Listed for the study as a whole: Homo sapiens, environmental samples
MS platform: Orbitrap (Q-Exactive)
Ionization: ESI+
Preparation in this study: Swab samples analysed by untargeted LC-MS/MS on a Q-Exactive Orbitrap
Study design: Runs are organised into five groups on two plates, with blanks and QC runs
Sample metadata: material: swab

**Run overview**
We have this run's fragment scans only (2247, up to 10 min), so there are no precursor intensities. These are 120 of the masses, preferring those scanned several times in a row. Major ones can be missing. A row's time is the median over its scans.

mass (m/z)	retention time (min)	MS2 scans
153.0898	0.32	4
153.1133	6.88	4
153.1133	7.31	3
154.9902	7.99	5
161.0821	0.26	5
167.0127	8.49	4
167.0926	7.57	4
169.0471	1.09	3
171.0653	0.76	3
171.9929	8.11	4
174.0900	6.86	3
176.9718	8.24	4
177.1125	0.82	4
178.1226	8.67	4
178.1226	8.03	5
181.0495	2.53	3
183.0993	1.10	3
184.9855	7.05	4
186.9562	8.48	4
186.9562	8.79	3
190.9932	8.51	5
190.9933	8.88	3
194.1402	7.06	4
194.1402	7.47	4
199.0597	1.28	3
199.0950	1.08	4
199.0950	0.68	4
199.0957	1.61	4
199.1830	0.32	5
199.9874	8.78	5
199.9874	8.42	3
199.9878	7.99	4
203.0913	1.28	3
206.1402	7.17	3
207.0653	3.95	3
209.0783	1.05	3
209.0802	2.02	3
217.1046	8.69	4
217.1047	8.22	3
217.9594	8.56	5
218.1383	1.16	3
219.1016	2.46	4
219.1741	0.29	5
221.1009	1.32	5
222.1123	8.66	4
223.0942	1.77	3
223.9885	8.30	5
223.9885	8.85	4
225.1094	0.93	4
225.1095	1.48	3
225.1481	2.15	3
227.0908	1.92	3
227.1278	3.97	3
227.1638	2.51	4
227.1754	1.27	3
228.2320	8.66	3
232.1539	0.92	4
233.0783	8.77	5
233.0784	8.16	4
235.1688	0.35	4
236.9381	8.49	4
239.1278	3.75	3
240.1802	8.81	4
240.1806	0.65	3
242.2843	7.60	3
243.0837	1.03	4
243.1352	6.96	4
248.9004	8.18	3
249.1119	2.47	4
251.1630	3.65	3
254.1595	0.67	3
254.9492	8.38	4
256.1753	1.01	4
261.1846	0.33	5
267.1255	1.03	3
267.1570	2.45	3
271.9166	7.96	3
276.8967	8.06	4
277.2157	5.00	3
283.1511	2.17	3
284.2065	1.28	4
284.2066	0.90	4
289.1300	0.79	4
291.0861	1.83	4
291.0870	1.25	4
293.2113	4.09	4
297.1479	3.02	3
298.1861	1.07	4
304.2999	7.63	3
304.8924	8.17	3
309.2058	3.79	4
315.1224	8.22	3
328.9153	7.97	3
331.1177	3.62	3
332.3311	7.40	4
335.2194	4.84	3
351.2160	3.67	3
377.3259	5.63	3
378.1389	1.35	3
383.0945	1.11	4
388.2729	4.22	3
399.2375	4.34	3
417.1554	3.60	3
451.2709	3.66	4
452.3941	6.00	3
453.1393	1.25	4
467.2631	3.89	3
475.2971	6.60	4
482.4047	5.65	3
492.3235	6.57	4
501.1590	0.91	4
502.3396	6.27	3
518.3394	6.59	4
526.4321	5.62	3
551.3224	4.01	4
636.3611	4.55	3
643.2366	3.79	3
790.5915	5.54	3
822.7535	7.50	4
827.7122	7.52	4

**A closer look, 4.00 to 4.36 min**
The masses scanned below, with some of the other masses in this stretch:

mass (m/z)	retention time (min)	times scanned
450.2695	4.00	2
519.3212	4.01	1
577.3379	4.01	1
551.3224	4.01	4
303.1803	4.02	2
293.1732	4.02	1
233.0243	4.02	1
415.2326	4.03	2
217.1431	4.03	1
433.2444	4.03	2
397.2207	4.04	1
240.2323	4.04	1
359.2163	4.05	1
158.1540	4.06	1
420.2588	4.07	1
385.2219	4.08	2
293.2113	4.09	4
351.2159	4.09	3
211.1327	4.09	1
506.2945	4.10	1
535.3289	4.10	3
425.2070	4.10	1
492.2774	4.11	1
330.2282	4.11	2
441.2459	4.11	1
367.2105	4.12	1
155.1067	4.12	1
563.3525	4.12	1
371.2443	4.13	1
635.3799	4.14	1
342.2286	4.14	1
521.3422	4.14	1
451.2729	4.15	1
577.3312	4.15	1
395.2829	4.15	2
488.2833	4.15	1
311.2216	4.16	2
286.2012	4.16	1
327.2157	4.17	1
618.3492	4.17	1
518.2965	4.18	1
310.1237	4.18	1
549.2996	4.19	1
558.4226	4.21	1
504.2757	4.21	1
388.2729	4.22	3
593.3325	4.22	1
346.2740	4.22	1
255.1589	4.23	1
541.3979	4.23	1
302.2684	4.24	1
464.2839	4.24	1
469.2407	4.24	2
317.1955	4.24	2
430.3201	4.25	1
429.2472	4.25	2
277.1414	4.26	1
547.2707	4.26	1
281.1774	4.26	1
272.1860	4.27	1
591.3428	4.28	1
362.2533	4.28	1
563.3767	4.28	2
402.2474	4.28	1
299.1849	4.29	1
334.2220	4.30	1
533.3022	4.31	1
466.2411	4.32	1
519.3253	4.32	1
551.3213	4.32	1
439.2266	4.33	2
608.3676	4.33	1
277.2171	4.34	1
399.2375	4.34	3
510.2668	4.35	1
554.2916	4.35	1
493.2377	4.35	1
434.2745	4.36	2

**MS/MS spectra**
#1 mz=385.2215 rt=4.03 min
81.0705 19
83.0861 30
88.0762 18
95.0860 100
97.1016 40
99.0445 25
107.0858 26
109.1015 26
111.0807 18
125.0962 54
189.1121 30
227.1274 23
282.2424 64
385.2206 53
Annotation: Best ion formula, uncertain: C20H33O7+. This ion alone may not settle the call.
Fragment ions: m/z 385.2206 C20H33O7+ precursor; m/z 227.1274 C12H19O4+ (loss of C8H14O3); m/z 189.1121 C9H17O4+ (loss of C11H16O3); m/z 111.0807 C7H11O+; m/z 109.1015 C8H13+; m/z 107.0858 C8H11+; m/z 99.0445 C5H7O2+; m/z 97.1016 C7H13+; m/z 95.0860 C7H11+; m/z 83.0861 C6H11+; m/z 81.0705 C6H9+

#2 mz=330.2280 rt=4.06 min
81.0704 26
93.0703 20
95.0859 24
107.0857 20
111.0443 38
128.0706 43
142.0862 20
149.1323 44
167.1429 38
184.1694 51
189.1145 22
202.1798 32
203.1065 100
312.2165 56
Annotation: Likely formula C17H31NO5 ([M+H]+, ion C17H32NO5+). A better scan would help confirm this.
Fragment ions: m/z 312.2165 C17H30NO4+ (loss of H2O); m/z 202.1798 C11H24NO2+ (loss of C6H8O3); m/z 184.1694 C11H22NO+ (loss of C6H10O4); m/z 167.1429 C11H19O+ (loss of C6H13NO4); m/z 149.1323 C11H17+ (loss of C6H15NO5); m/z 142.0862 C7H12NO2+ (loss of C10H20O3); m/z 128.0706 C6H10NO2+; m/z 111.0443 C6H7O2+; m/z 107.0857 C8H11+; m/z 95.0859 C7H11+; m/z 93.0703 C7H9+; m/z 81.0704 C6H9+

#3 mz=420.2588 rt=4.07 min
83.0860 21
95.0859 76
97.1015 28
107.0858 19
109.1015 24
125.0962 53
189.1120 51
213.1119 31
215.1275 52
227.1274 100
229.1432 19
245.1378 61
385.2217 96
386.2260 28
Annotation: Best ion formula, uncertain: C20H38NO8+.
Fragment ions: m/z 385.2217 C20H33O7+ (loss of H2O + NH3); m/z 245.1378 C12H21O5+ (loss of C8H17NO3); m/z 229.1432 C12H21O4+ (loss of C8H17NO4); m/z 227.1274 C12H19O4+ (loss of C8H19NO4); m/z 215.1275 C11H19O4+; m/z 213.1119 C11H17O4+; m/z 189.1120 C9H17O4+; m/z 109.1015 C8H13+; m/z 107.0858 C8H11+; m/z 97.1015 C7H13+; m/z 95.0859 C7H11+; m/z 83.0860 C6H11+

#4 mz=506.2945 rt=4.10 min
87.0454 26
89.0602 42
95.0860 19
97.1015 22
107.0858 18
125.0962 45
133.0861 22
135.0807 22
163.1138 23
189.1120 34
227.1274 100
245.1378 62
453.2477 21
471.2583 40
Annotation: Best ion formula, uncertain: C24H44NO10+.
Fragment ions: m/z 471.2583 C24H39O9+ (loss of H2O + NH3); m/z 453.2477 C24H37O8+ (loss of 2 H2O + NH3); m/z 245.1378 C12H21O5+; m/z 227.1274 C12H19O4+; m/z 189.1120 C9H17O4+; m/z 135.0807 C9H11O+; m/z 107.0858 C8H11+; m/z 97.1015 C7H13+; m/z 95.0860 C7H11+; m/z 89.0602 C4H9O2+

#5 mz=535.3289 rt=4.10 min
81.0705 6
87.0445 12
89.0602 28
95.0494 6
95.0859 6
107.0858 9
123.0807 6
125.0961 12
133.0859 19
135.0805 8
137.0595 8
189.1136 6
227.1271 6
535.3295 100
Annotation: Ranked ion formulas (unconfirmed): C30H47O8+ 0.60. Assuming C30H47O8+: fragment formulas: 227.1271 C12H19O4+, 137.0595 C8H9O2+, 135.0805 C9H11O+, 123.0807 C8H11O+, 107.0858 C8H11+, 95.0859 C7H11+, 95.0494 C6H7O+, 87.0445 C4H7O2+, 81.0705 C6H9+.

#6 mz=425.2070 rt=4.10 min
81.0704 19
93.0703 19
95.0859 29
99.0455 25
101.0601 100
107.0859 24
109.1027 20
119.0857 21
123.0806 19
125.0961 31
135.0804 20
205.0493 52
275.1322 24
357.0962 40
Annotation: Low-mass fragments fit 123.0806 C8H11O+, 119.0857 C9H11+, 107.0859 C8H11+, 101.0601 C5H9O2+, 95.0859 C7H11+, 93.0703 C7H9+, 81.0704 C6H9+.

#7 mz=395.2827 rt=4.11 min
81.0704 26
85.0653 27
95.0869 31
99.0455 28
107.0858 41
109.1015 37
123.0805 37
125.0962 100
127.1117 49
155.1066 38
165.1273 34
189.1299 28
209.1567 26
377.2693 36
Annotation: Low-mass fragments fit 109.1015 C8H13+, 107.0858 C8H11+, 85.0653 C5H9O+, 81.0704 C6H9+. Ranked ion formulas (unconfirmed): C20H43O5S+ 0.09.

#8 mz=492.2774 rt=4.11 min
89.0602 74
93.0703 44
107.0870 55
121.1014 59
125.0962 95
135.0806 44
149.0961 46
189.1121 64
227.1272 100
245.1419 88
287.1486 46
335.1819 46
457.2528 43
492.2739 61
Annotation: Low-mass fragments fit 135.0806 C9H11O+, 121.1014 C9H13+, 93.0703 C7H9+, 89.0602 C4H9O2+.

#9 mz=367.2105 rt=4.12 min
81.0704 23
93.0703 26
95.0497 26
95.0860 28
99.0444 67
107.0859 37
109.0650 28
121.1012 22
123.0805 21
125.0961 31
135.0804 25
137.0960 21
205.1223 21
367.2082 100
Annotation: Low-mass fragments fit 121.1012 C9H13+, 109.0650 C7H9O+, 107.0859 C8H11+, 99.0444 C5H7O2+, 95.0860 C7H11+, 95.0497 C6H7O+, 93.0703 C7H9+, 81.0704 C6H9+.

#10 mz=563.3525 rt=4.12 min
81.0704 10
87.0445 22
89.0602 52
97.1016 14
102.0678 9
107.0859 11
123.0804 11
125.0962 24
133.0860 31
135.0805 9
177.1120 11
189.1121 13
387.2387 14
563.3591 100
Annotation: Best ion formula, uncertain: C30H52NaO8+. This ion alone may not settle the call.
Fragment ions: m/z 563.3591 C30H52NaO8+ precursor; m/z 387.2387 C20H35O7+ (loss of C10H17NaO); m/z 189.1121 C9H17O4+; m/z 135.0805 C9H11O+; m/z 123.0804 C8H11O+; m/z 107.0859 C8H11+; m/z 97.1016 C7H13+; m/z 87.0445 C4H7O2+; m/z 81.0704 C6H9+

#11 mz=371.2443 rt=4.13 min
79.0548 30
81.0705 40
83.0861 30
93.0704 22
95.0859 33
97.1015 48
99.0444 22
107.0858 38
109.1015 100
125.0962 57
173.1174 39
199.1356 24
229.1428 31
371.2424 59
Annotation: Best ion formula, uncertain: C20H35O6+. A better scan would help confirm this.
Fragment ions: m/z 371.2424 C20H35O6+ precursor; m/z 229.1428 C12H21O4+ (loss of C8H14O2); m/z 173.1174 C9H17O3+ (loss of C11H18O3); m/z 109.1015 C8H13+; m/z 107.0858 C8H11+; m/z 99.0444 C5H7O2+; m/z 97.1015 C7H13+; m/z 95.0859 C7H11+; m/z 93.0704 C7H9+; m/z 83.0861 C6H11+; m/z 81.0705 C6H9+; m/z 79.0548 C6H7+

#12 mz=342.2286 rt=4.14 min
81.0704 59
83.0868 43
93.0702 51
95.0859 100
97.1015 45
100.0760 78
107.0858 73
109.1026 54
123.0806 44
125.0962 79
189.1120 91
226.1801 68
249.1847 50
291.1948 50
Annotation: Best ion formula, uncertain: C18H32NO5+.
Fragment ions: m/z 249.1847 C16H25O2+ (loss of C2H7NO3); m/z 226.1801 C13H24NO2+ (loss of C5H8O3); m/z 189.1120 C9H17O4+ (loss of C9H15NO); m/z 123.0806 C8H11O+; m/z 107.0858 C8H11+; m/z 100.0760 C5H10NO+; m/z 97.1015 C7H13+; m/z 95.0859 C7H11+; m/z 93.0702 C7H9+; m/z 81.0704 C6H9+

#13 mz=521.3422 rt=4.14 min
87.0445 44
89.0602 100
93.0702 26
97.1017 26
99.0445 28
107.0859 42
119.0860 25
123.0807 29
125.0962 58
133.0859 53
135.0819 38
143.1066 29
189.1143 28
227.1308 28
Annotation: Low-mass fragments fit 123.0807 C8H11O+, 119.0860 C9H11+, 107.0859 C8H11+, 99.0445 C5H7O2+, 97.1017 C7H13+, 93.0702 C7H9+, 89.0602 C4H9O2+, 87.0445 C4H7O2+. Ranked ion formulas (unconfirmed): C25H49N2O9+ 0.34.

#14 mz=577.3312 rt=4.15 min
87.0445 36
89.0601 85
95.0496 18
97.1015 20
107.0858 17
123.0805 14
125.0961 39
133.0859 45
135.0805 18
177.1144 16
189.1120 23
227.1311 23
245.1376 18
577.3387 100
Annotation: Low-mass fragments fit 107.0858 C8H11+, 97.1015 C7H13+, 95.0496 C6H7O+, 89.0601 C4H9O2+, 87.0445 C4H7O2+.

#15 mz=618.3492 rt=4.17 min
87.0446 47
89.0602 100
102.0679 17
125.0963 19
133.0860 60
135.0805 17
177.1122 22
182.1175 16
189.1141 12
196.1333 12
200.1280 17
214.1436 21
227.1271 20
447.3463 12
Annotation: Ranked ion formulas (unconfirmed): C30H52NO12+ 0.83. The first would be C30H51NO12 as [M+H]+. Assuming C30H52NO12+: peaks explained: 447.3463 C28H47O4+, 227.1271 C12H19O4+, 214.1436 C11H20NO3+, 200.1280 C10H18NO3+, 196.1333 C11H18NO2+, 182.1175 C10H16NO2+, 177.1122 C8H17O4+, 135.0805 C9H11O+, 89.0602 C4H9O2+, 87.0446 C4H7O2+.

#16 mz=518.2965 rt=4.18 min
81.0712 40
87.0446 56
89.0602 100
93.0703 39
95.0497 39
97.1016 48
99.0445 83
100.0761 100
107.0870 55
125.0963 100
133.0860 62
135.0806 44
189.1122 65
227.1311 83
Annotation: Likely formula C25H43NO10 ([M+H]+, ion C25H44NO10+).
Fragment ions: m/z 227.1311 C15H17NO+•; m/z 189.1122 C9H17O4+; m/z 135.0806 C9H11O+; m/z 100.0761 C5H10NO+; m/z 99.0445 C5H7O2+; m/z 97.1016 C7H13+; m/z 95.0497 C6H7O+; m/z 93.0703 C7H9+; m/z 89.0602 C4H9O2+; m/z 87.0446 C4H7O2+

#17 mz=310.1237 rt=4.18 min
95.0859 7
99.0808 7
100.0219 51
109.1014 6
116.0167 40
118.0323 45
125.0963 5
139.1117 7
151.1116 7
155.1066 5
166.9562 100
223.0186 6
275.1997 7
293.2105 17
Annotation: Low-mass fragments fit 109.1014 C8H13+, 99.0808 C6H11O+, 95.0859 C7H11+.

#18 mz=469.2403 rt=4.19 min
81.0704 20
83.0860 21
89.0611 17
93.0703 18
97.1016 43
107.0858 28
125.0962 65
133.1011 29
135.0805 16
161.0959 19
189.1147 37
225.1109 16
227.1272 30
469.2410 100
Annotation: Likely formula C22H38O9 ([M+Na]+, ion C22H38NaO9+). A better scan would help confirm this.
Fragment ions: m/z 469.2410 C22H38NaO9+ precursor; m/z 227.1272 C12H19O4+; m/z 225.1109 C10H18NaO4+; m/z 161.0959 C11H13O+; m/z 135.0805 C9H11O+; m/z 107.0858 C8H11+; m/z 97.1016 C7H13+; m/z 93.0703 C7H9+; m/z 83.0860 C6H11+; m/z 81.0704 C6H9+

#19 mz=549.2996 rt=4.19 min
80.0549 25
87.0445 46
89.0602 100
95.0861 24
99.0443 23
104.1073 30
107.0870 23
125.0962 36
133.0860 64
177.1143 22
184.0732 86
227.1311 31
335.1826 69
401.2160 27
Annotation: Low-mass fragments fit 104.1073 C5H14NO+, 99.0443 C5H7O2+, 95.0861 C7H11+, 89.0602 C4H9O2+, 87.0445 C4H7O2+.

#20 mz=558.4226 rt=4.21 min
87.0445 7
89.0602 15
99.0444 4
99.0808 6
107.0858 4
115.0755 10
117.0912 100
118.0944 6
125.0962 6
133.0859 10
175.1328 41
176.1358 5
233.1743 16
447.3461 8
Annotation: Tentatively PPG (9), CC(O)COC(C)COC(C)COC(C)COC(C)COC(C)COC(C)COC(C)COC(C)CO (C27H56O10, [M+NH4]+). Class: Organooxygen compounds.
Structure candidates for C27H56O10 [M+NH4]+, most likely first: PPG (9), CC(O)COC(C)COC(C)COC(C)COC(C)COC(C)COC(C)COC(C)COC(C)CO (63%); other (37%)
Fragment ions: m/z 233.1743 C12H25O4+; m/z 175.1328 C9H19O3+; m/z 117.0912 C6H13O2+; m/z 115.0755 C6H11O2+; m/z 107.0858 C8H11+; m/z 99.0808 C6H11O+; m/z 99.0444 C5H7O2+; m/z 89.0602 C4H9O2+; m/z 87.0445 C4H7O2+

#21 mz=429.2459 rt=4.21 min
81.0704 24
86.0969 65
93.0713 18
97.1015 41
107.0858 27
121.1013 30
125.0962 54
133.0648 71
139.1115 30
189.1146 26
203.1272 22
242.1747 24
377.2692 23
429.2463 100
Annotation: Low-mass fragments fit 121.1013 C9H13+, 107.0858 C8H11+, 97.1015 C7H13+, 86.0969 C5H12N+, 81.0704 C6H9+.

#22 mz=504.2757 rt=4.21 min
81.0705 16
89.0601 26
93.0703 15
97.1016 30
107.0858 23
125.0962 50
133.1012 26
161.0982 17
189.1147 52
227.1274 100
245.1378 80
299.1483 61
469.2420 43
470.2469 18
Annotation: Low-mass fragments fit 107.0858 C8H11+, 97.1016 C7H13+, 93.0703 C7H9+, 89.0601 C4H9O2+, 81.0705 C6H9+.

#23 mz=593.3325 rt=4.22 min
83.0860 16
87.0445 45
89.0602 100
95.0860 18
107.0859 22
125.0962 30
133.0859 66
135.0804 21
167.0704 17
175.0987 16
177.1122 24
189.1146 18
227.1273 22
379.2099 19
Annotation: Low-mass fragments fit 107.0859 C8H11+, 95.0860 C7H11+, 89.0602 C4H9O2+, 87.0445 C4H7O2+, 83.0860 C6H11+.

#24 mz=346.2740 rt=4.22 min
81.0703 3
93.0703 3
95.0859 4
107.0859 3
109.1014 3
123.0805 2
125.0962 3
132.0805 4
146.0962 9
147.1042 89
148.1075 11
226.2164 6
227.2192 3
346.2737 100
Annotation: Ranked ion formulas (unconfirmed): C22H36NO2+ 0.82. The first would be C22H35NO2 as [M+H]+. Assuming C22H36NO2+: fragment formulas: 226.2164 C14H28NO+, 146.0962 C10H12N+, 132.0805 C9H10N+, 95.0859 C7H11+.

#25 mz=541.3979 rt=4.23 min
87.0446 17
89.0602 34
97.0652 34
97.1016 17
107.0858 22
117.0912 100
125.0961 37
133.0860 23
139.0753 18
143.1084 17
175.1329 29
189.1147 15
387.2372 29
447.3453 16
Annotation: Comes out with scan 20, and the two masses fit one molecule, C27H56O10, as [M+NH4]+ there and [M+H]+ here. Going by this scan only: Low-mass fragments fit 117.0912 C6H13O2+, 107.0858 C8H11+, 97.1016 C7H13+, 97.0652 C6H9O+, 89.0602 C4H9O2+, 87.0446 C4H7O2+. Ranked ion formulas (unconfirmed): C26H58N2O7P+ 0.15.

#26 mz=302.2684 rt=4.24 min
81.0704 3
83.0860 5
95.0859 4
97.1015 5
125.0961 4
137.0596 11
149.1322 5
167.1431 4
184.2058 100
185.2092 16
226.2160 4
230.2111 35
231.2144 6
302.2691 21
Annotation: Likely formula C17H35NO3 ([M+H]+, ion C17H36NO3+).
Fragment ions: m/z 302.2691 C17H36NO3+ precursor; m/z 230.2111 C13H28NO2+ (loss of C4H8O); m/z 226.2160 C14H28NO+ (loss of C3H8O2); m/z 184.2058 C12H26N+ (loss of C5H10O3); m/z 149.1322 C11H17+; m/z 97.1015 C7H13+; m/z 83.0860 C6H11+

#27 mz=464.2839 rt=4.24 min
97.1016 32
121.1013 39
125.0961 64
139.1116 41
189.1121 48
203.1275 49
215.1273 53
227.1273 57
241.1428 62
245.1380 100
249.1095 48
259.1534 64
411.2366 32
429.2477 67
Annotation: Elutes with scan 18, and together they fit one molecule, C22H38O9, as [M+Na]+ there and [M+NH4]+ here. The ion is then C22H42NO9+.
Fragment ions: m/z 429.2477 C22H37O8+ (loss of H2O + NH3); m/z 411.2366 C22H35O7+ (loss of 2 H2O + NH3); m/z 259.1534 C13H23O5+; m/z 245.1380 C12H21O5+; m/z 241.1428 C13H21O4+; m/z 227.1273 C12H19O4+; m/z 215.1273 C11H19O4+; m/z 203.1275 C10H19O4+; m/z 189.1121 C9H17O4+; m/z 139.1116 C9H15O+; m/z 121.1013 C9H13+; m/z 97.1016 C7H13+

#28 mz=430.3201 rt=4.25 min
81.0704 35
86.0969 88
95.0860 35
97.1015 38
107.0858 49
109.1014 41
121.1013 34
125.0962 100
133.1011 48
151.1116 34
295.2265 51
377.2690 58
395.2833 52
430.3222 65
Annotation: Mass differences fit H2O + NH3 to 395.2833. Low-mass fragments fit 121.1013 C9H13+, 109.1014 C8H13+, 107.0858 C8H11+, 97.1015 C7H13+, 95.0860 C7H11+, 86.0969 C5H12N+, 81.0704 C6H9+.

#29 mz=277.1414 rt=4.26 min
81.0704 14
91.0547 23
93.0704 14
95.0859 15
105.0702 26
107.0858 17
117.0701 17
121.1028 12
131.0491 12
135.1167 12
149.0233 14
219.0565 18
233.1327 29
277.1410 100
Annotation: Low-mass fragments fit 135.1167 C10H15+, 107.0858 C8H11+, 105.0702 C8H9+, 95.0859 C7H11+, 93.0704 C7H9+, 91.0547 C7H7+, 81.0704 C6H9+.

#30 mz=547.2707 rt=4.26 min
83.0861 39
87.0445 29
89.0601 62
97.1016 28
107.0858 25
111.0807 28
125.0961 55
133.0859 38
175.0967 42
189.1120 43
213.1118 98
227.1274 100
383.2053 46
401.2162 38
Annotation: Low-mass fragments fit 111.0807 C7H11O+, 107.0858 C8H11+, 97.1016 C7H13+, 89.0601 C4H9O2+, 87.0445 C4H7O2+, 83.0861 C6H11+. Ranked ion formulas (unconfirmed): C21H43N2O14+ 0.27.

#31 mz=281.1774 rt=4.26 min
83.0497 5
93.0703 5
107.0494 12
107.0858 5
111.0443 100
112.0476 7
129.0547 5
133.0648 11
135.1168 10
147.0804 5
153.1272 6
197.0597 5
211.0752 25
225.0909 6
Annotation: Low-mass fragments fit 135.1168 C10H15+, 107.0858 C8H11+, 93.0703 C7H9+. Ranked ion formulas (unconfirmed): C13H29O4S+ 0.11.

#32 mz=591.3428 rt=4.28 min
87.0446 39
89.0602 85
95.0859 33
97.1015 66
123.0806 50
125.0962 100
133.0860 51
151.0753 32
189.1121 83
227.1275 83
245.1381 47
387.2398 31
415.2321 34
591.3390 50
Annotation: Low-mass fragments fit 123.0806 C8H11O+, 97.1015 C7H13+, 95.0859 C7H11+, 89.0602 C4H9O2+, 87.0446 C4H7O2+.

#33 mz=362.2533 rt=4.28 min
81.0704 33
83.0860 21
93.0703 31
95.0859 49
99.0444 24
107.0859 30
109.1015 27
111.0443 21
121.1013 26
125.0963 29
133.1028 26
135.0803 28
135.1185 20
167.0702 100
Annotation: Likely formula C18H32O6 ([M+NH4]+, ion C18H36NO6+).
Fragment ions: m/z 167.0702 C9H11O3+; m/z 135.0803 C9H11O+; m/z 121.1013 C9H13+; m/z 111.0443 C6H7O2+; m/z 109.1015 C8H13+; m/z 107.0859 C8H11+; m/z 99.0444 C5H7O2+; m/z 95.0859 C7H11+; m/z 93.0703 C7H9+; m/z 83.0860 C6H11+; m/z 81.0704 C6H9+

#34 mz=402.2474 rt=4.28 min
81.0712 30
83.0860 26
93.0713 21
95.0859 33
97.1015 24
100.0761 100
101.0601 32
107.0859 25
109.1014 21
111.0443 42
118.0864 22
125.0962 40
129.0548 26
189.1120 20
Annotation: Ranked ion formulas (unconfirmed): C20H36NO7+ 0.87. The first would be C20H35NO7 as [M+H]+. Assuming C20H36NO7+: fragment formulas: 189.1120 C9H17O4+, 129.0548 C6H9O3+, 118.0864 C5H12NO2+, 111.0443 C6H7O2+, 109.1014 C8H13+, 107.0859 C8H11+, 101.0601 C5H9O2+, 100.0761 C5H10NO+, 97.1015 C7H13+, 95.0859 C7H11+, 83.0860 C6H11+.

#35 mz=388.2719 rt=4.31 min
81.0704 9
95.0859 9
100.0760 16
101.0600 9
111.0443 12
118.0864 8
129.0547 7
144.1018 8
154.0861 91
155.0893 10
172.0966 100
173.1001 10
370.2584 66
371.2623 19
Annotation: Low-mass fragments fit 118.0864 C5H12NO2+, 111.0443 C6H7O2+, 101.0600 C5H9O2+, 100.0760 C5H10NO+, 95.0859 C7H11+, 81.0704 C6H9+.

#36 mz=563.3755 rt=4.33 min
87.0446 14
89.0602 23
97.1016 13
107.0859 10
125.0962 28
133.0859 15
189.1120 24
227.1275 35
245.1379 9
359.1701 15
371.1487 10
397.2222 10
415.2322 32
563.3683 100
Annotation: Elutes with scan 20, and together they fit one molecule, C27H56O10, as [M+NH4]+ there and [M+Na]+ here. Without that clue: Low-mass fragments fit 107.0859 C8H11+, 97.1016 C7H13+, 89.0602 C4H9O2+, 87.0446 C4H7O2+.

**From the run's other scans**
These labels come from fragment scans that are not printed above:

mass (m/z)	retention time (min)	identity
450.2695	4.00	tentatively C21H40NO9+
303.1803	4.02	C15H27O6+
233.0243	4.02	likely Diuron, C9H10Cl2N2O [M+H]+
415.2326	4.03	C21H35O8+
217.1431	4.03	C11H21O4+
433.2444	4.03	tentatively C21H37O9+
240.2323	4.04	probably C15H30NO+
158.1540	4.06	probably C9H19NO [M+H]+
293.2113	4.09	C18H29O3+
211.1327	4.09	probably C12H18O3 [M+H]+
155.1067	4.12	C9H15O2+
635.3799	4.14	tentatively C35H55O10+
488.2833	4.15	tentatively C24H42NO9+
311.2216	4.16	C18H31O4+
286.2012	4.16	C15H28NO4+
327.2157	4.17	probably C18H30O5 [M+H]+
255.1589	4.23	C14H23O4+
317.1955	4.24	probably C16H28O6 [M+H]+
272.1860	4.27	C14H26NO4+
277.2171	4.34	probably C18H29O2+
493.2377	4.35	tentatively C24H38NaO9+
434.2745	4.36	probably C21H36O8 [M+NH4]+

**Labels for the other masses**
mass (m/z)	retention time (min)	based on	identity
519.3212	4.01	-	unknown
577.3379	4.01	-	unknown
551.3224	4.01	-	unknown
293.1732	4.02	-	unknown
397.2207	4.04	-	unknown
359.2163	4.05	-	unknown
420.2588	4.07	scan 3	tentatively C20H38NO8+
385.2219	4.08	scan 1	tentatively C20H33O7+
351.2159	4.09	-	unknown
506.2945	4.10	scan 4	tentatively C24H44NO10+
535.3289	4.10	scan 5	unknown
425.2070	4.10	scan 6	unknown
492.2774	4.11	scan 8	unknown
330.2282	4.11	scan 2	probably C17H31NO5 [M+H]+
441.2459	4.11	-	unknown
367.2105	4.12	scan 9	unknown
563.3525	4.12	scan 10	tentatively C30H52NaO8+
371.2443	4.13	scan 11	tentatively C20H35O6+
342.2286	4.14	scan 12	tentatively C18H32NO5+
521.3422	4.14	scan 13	unknown
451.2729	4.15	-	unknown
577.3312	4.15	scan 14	unknown
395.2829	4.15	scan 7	unknown
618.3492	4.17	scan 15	unknown
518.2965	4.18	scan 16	probably C25H43NO10 [M+H]+
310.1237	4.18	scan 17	unknown
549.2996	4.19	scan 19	unknown
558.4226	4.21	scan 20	tentatively PPG (9), C27H56O10 [M+NH4]+, usually a lab contaminant
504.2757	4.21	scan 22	unknown
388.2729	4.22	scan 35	unknown
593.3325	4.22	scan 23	unknown
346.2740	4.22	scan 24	unknown
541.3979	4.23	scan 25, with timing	probably [M+H]+ of the molecule that gives 558.4226 (tentatively PPG (9)), usually a lab contaminant
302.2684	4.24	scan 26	probably C17H35NO3 [M+H]+
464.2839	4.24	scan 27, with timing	probably [M+NH4]+ of the molecule that gives 469.2407 (C22H38O9)
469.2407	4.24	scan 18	probably C22H38O9 [M+Na]+
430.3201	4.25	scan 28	unknown
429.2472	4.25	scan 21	unknown
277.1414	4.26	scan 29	unknown
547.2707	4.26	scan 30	unknown
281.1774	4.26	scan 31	unknown
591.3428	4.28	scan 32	unknown
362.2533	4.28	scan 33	probably C18H32O6 [M+NH4]+
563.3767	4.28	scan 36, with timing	probably [M+Na]+ of the molecule that gives 558.4226 (tentatively PPG (9)), usually a lab contaminant
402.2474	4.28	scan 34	unknown
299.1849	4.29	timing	probably [M+H-H2O]+ of the molecule that gives 317.1955 (C16H28O6)
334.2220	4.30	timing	probably [M+NH4]+ of the molecule that gives 317.1955 (C16H28O6)
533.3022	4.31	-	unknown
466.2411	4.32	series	probably an ethoxylated polymer, one of a series with steps of C2H4O
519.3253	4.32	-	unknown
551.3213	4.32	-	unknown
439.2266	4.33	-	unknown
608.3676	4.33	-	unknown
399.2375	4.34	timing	probably [M+H-H2O]+ of the molecule that gives 434.2745 (C21H36O8)
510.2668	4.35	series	probably an ethoxylated polymer, one of a series with steps of C2H4O
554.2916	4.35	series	probably an ethoxylated polymer, one of a series with steps of C2H4O

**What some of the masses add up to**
- At 4.21 min, 3 masses probably come from one molecule, tentatively PPG (9) (C27H56O10), usually a lab contaminant: 558.4226 [M+NH4]+, 541.3979 [M+H]+ and 563.3767 [M+Na]+.
- At 4.24 min, 2 masses probably come from one molecule, C22H38O9: 469.2407 [M+Na]+ and 464.2839 [M+NH4]+.
- At 4.24 min, 3 masses probably come from one molecule, C16H28O6: 317.1955 [M+H]+, 334.2220 [M+NH4]+ and 299.1849 [M+H-H2O]+.
- At 4.36 min, 2 masses probably come from one molecule, C21H36O8: 434.2745 [M+NH4]+ and 399.2375 [M+H-H2O]+.